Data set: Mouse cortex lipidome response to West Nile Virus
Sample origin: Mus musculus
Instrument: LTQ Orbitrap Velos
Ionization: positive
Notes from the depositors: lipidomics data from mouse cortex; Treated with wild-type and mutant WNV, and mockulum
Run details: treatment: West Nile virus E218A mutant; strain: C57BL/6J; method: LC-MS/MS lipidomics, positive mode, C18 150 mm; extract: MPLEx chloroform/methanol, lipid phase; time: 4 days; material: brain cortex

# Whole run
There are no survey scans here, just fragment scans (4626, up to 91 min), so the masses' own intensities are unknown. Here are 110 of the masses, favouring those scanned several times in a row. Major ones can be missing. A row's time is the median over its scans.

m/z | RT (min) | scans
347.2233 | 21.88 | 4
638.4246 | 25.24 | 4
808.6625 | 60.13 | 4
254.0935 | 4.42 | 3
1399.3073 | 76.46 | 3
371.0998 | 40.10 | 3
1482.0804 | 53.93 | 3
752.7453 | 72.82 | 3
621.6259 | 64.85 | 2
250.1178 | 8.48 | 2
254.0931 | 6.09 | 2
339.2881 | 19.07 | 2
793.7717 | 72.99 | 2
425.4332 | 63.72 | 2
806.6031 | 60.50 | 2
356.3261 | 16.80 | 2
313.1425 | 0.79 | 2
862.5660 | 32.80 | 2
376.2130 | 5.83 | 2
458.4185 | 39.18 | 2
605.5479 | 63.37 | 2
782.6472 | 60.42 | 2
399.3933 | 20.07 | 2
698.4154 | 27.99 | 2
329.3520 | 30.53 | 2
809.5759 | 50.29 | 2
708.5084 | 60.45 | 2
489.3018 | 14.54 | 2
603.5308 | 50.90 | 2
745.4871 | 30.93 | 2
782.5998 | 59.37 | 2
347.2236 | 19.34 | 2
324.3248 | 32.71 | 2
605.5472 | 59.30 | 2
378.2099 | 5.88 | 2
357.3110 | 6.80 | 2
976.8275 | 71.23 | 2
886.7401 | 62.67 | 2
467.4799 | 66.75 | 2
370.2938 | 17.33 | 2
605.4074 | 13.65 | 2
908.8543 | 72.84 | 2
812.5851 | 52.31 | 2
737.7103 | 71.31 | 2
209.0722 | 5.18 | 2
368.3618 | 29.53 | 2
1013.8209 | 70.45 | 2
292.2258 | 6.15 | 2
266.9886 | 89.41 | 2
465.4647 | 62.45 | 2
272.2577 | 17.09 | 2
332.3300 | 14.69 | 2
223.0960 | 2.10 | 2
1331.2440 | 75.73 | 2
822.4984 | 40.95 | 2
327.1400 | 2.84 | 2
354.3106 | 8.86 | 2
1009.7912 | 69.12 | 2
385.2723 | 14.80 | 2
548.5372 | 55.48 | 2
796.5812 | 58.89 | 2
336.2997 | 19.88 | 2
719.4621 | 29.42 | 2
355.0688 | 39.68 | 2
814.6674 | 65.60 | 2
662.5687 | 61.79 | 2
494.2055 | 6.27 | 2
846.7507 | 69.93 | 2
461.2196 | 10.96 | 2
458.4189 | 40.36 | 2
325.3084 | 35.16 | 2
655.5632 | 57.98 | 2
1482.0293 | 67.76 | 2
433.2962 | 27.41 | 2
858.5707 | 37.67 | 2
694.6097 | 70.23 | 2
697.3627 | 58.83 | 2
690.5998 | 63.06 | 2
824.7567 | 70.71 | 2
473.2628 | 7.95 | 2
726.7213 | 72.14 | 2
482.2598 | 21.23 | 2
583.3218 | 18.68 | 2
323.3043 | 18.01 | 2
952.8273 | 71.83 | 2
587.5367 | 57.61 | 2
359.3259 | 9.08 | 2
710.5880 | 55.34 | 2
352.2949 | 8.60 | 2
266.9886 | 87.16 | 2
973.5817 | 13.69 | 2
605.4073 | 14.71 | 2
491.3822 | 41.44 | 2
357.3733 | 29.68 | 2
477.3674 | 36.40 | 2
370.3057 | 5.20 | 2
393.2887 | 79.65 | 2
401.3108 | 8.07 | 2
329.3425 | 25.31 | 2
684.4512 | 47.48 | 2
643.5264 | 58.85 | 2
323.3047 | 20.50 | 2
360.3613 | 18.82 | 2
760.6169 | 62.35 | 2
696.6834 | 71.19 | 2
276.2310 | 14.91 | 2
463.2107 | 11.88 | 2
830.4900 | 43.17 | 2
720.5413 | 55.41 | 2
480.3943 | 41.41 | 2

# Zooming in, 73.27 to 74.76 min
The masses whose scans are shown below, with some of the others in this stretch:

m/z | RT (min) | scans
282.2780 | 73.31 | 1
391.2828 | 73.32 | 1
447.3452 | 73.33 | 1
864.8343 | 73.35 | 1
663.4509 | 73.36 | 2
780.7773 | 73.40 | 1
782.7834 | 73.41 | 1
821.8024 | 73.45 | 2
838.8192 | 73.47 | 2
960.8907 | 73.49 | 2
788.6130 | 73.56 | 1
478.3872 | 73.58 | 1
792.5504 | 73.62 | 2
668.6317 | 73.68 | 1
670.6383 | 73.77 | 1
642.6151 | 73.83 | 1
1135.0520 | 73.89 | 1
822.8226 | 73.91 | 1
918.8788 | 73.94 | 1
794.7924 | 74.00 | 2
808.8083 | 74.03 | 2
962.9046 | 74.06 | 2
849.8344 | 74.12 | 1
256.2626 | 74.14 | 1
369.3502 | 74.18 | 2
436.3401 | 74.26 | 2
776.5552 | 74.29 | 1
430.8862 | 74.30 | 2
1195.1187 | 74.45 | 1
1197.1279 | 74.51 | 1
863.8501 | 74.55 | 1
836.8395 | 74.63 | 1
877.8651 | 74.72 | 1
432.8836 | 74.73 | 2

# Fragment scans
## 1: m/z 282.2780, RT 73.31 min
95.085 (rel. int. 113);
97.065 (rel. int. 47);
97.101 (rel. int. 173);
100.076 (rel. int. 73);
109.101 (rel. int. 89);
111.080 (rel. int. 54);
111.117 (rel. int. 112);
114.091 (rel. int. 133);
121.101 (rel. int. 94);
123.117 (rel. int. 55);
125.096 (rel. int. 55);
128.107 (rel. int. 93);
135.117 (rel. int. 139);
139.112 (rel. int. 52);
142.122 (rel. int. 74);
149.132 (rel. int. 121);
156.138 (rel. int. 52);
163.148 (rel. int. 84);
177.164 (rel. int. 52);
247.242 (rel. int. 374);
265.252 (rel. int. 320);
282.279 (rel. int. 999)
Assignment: Tentatively the lipid FA 18:1 amide (C18H35NO, [M+H]+). (p = 0.53).
Peak assignments: 282.279 = C18H36NO+ precursor | 265.252 = C18H33O+ (loss of NH3) | 247.242 = C18H31+ (loss of H2O + NH3) | 156.138 = C9H18NO+ (loss of C9H18) | 149.132 = C11H17+ | 142.122 = C8H16NO+ (loss of C10H20) | 139.112 = C9H15O+ (loss of C9H21N) | 135.117 = C10H15+ | 128.107 = C7H14NO+ (loss of C11H22) | 125.096 = C8H13O+ (loss of C10H23N) | 123.117 = C9H15+ (loss of C9H21NO) | 121.101 = C9H13+ | 114.091 = C6H12NO+ (loss of C12H24) | 111.117 = C8H15+ (loss of C10H21NO) | 111.080 = C7H11O+ (loss of C11H25N) | 109.101 = C8H13+ (loss of C10H23NO) | 100.076 = C5H10NO+ (loss of C13H26) | 97.101 = C7H13+ (loss of C11H23NO) | 97.065 = C6H9O+ (loss of C12H27N) | 95.085 = C7H11+ (loss of C11H25NO)

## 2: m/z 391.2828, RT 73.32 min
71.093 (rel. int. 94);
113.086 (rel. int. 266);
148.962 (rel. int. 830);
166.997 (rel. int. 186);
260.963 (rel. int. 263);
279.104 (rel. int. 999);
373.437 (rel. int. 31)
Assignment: Ion formula probably C24H39O4+. A better scan would help confirm this. Much of the strong signal is not assigned to this ion.

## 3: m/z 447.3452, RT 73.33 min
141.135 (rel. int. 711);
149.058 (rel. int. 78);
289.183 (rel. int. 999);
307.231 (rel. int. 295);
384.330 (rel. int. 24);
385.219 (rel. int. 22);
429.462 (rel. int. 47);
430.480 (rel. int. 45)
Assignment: Ion formula probably C28H47O4+. A better scan would help confirm this.

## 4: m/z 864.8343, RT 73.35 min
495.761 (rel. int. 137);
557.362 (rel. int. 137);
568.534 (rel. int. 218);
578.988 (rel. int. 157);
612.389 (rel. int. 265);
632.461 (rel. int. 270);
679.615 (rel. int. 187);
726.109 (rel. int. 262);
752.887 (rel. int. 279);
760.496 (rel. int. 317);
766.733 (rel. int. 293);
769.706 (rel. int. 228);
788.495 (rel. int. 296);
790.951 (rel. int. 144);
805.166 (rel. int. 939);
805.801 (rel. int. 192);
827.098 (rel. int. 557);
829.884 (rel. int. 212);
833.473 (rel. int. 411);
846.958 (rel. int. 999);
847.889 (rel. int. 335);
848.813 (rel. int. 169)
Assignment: Ion formula probably C55H110NO5+. A better scan would help confirm this.

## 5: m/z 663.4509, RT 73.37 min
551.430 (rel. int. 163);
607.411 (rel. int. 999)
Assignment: Composition C42H64O4P+; not identified further. A better scan would help confirm this.

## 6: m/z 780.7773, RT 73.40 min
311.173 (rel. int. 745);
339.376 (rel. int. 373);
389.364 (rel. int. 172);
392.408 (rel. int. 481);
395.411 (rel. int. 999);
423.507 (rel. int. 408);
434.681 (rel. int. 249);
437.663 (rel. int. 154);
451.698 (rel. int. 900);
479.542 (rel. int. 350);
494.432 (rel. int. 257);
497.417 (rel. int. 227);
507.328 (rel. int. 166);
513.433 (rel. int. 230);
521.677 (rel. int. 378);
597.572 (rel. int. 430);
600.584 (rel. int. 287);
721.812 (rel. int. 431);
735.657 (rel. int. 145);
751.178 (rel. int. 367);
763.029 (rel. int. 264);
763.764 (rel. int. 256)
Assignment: Ion formula probably C50H102NO4+. A better scan would help confirm this.

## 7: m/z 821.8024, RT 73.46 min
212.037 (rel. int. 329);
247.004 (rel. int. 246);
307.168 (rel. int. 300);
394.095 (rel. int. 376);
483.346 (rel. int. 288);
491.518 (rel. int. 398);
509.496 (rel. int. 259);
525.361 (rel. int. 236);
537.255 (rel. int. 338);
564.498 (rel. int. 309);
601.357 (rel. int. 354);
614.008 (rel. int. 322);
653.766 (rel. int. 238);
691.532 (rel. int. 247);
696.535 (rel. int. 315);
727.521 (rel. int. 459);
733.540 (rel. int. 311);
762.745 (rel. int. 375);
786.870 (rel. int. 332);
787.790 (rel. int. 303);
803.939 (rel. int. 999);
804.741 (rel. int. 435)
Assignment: Ion formula probably C52H105N2O4+. Another ion of the same compound would help confirm this.

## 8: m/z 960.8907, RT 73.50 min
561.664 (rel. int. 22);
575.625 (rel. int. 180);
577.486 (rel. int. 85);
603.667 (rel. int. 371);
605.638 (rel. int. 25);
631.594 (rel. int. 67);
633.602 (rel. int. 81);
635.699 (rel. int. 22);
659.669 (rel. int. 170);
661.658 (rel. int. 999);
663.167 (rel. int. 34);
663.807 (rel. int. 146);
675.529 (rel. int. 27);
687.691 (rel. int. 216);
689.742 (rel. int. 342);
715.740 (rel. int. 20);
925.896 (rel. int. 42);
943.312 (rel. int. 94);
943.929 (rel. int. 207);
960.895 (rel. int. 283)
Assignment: Ion formula probably C61H118NO6+.

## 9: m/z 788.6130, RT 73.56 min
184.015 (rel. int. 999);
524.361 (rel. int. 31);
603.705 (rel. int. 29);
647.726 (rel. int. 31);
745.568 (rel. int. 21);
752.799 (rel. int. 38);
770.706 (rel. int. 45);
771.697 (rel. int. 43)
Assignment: Tentatively the lipid PC 36:1 (C44H86NO8P, [M+H]+). A better scan would help confirm this. (p = 0.66).
Peak assignments: 184.015 = C7H7NO3P+

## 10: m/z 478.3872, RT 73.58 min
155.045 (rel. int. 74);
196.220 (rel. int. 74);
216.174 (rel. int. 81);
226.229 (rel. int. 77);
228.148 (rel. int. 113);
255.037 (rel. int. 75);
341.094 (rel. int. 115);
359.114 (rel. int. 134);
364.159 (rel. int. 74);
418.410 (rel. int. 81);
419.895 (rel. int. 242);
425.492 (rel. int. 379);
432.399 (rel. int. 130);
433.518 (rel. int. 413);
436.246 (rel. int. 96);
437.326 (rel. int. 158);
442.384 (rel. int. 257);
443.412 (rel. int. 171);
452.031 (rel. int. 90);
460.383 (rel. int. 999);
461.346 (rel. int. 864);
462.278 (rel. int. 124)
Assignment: Ion formula probably C29H52NO4+.

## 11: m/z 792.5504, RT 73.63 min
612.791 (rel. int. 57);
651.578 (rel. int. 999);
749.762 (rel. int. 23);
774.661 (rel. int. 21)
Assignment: Ion formula probably C45H79NO8P+.

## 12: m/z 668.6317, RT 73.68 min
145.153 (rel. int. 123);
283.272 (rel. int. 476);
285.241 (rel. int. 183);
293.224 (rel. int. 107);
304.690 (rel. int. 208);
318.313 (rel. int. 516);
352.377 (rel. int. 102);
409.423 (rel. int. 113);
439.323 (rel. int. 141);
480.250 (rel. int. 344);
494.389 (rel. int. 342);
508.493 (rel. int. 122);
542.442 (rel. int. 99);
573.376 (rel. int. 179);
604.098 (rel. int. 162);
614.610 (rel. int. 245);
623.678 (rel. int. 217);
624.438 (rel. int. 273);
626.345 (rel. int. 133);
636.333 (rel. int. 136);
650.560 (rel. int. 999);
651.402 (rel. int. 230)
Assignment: Ion formula probably C45H82NO2+. A better scan would help confirm this.

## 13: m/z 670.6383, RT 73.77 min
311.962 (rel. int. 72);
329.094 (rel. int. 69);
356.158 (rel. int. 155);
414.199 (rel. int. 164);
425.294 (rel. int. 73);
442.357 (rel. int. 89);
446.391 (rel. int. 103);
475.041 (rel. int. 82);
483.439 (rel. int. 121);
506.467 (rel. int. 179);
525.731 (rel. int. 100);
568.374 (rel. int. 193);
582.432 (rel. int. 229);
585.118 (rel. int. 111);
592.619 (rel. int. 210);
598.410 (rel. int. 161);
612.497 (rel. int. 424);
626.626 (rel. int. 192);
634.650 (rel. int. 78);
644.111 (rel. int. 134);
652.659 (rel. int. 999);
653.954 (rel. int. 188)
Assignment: Ion formula probably C45H82NO2+. The selected precursor is its M+2 isotope peak.

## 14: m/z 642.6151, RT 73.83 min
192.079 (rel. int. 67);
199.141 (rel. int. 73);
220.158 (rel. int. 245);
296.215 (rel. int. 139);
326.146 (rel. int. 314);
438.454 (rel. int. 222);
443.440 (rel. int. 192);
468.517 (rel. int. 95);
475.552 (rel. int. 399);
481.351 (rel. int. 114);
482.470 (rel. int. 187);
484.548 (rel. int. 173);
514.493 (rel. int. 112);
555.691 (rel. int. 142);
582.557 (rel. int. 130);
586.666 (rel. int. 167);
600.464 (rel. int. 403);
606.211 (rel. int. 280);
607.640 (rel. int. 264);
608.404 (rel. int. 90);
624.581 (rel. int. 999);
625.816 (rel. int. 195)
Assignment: Tentatively Cholesteryl palmitate, CCCCCCCCCCCCCCCC(=O)OC1CCC2(C)C(=CCC3C2CCC2(C)C(C(C)CCCC(C)C)CCC32)C1 or a related isomer (C43H76O2, [M+NH4]+).

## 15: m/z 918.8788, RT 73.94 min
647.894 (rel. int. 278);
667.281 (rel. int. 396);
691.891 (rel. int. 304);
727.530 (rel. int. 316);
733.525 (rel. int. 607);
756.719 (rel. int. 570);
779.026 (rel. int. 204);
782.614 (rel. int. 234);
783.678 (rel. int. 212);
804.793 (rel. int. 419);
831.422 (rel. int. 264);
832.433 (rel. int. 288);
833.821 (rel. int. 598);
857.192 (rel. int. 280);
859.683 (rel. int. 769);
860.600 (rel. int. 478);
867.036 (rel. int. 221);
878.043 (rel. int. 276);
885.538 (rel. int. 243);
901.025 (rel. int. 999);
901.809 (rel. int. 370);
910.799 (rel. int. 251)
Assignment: Ion formula probably C59H116NO5+. A better scan would help confirm this.

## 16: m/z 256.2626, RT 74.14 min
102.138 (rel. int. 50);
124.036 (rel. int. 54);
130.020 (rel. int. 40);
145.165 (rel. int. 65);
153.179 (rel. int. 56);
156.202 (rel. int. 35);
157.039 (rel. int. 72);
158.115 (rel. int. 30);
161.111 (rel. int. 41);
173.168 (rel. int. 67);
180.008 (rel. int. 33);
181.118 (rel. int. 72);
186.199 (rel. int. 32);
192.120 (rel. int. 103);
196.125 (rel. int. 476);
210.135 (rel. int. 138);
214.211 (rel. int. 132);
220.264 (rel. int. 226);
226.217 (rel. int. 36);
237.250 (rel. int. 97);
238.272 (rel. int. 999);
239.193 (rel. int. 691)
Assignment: Ion formula probably C16H34NO+. A better scan would help confirm this.

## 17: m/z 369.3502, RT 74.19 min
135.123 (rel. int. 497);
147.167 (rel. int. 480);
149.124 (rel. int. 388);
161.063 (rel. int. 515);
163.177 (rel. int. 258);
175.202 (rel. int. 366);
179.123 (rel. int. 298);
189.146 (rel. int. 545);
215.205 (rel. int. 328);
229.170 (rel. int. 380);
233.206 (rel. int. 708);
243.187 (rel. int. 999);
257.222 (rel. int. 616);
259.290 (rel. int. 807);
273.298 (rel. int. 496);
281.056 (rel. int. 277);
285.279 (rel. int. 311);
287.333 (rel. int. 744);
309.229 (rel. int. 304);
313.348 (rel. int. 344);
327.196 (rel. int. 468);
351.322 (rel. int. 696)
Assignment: Composition C27H45+; not identified further. A better scan would help confirm this. Much of the strong signal is not assigned to this ion.

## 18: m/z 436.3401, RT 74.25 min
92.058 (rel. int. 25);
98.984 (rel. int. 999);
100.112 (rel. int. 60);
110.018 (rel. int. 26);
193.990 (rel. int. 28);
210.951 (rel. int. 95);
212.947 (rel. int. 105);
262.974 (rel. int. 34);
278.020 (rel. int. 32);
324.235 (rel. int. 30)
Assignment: Ion formula probably C26H46NO4+. A better scan would help confirm this. Much of the strong signal is not assigned to this ion.

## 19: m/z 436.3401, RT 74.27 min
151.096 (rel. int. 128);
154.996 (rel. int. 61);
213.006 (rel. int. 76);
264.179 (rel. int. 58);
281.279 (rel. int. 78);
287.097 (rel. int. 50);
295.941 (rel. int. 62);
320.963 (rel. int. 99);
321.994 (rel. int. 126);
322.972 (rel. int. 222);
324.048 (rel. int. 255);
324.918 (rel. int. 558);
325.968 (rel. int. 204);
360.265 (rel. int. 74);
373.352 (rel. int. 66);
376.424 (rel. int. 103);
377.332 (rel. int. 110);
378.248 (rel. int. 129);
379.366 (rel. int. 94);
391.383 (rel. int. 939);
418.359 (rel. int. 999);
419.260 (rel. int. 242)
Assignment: Ion formula probably C26H46NO4+. A better scan would help confirm this. Much of the strong signal is not assigned to this ion.

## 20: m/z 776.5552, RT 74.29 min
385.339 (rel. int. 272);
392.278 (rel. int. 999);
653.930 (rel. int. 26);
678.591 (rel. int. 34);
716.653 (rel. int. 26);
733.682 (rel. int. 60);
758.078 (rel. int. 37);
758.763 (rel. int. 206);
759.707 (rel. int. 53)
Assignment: Likely the lipid PE 40:5 (C45H80NO8P, [M+H-H2O]+). (p = 0.74).
Peak assignments: 392.278 = C23H38NO4+

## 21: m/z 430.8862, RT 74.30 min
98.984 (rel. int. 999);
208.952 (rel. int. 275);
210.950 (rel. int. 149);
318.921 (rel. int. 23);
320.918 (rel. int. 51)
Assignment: Likely inorganic or metal-containing ion. (p = 0.80)

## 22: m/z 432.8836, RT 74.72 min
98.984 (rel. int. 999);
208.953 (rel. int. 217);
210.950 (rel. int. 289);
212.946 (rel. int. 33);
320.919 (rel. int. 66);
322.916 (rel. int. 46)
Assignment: Likely inorganic or metal-containing ion. (p = 0.80)

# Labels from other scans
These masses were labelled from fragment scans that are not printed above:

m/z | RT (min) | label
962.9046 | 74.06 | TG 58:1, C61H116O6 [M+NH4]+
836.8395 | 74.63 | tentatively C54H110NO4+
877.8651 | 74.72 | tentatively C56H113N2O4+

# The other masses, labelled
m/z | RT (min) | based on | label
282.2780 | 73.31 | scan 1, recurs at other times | tentatively FA 18:1 amide, C18H35NO [M+H]+, usually a lab contaminant (perhaps background, or a peak's tail)
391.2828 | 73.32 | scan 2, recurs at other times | tentatively C24H39O4+ (the spectrum may be mixed) (perhaps background, or a peak's tail)
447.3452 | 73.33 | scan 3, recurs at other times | tentatively C28H47O4+ (perhaps background, or a peak's tail)
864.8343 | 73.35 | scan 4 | tentatively C55H110NO5+
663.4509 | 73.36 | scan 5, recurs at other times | probably C42H64O4P+ (perhaps background, or a peak's tail)
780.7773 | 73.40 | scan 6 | tentatively C50H102NO4+
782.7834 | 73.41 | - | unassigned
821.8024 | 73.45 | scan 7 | tentatively C52H105N2O4+
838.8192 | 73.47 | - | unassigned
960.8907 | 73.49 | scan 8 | tentatively C61H118NO6+
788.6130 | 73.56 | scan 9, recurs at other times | tentatively PC 36:1, C44H86NO8P [M+H]+ (perhaps background, or a peak's tail)
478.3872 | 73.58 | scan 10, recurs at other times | tentatively C29H52NO4+ (perhaps background, or a peak's tail)
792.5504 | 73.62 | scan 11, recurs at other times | tentatively C45H79NO8P+ (perhaps background, or a peak's tail)
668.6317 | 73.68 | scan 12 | tentatively C45H82NO2+
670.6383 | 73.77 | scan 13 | perhaps an isotope peak of C45H82NO2+
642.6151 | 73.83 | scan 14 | tentatively Cholesteryl palmitate or an isomer, C43H76O2 [M+NH4]+
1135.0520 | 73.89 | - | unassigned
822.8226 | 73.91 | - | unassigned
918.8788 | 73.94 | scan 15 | tentatively C59H116NO5+
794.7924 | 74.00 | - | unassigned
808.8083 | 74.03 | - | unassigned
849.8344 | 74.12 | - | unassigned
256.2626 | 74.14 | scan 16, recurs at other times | tentatively C16H34NO+ (perhaps background, or a peak's tail)
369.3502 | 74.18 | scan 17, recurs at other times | probably C27H45+ (the spectrum may be mixed) (perhaps background, or a peak's tail)
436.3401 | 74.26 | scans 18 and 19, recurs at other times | tentatively C26H46NO4+ (the spectrum may be mixed) (perhaps background, or a peak's tail)
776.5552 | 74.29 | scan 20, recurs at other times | likely PE 40:5, C45H80NO8P [M+H-H2O]+ (perhaps background, or a peak's tail)
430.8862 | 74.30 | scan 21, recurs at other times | probably an inorganic or metal-containing ion (perhaps background, or a peak's tail)
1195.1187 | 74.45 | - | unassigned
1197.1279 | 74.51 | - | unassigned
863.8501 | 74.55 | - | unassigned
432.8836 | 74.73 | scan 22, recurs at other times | probably an inorganic or metal-containing ion (perhaps background, or a peak's tail)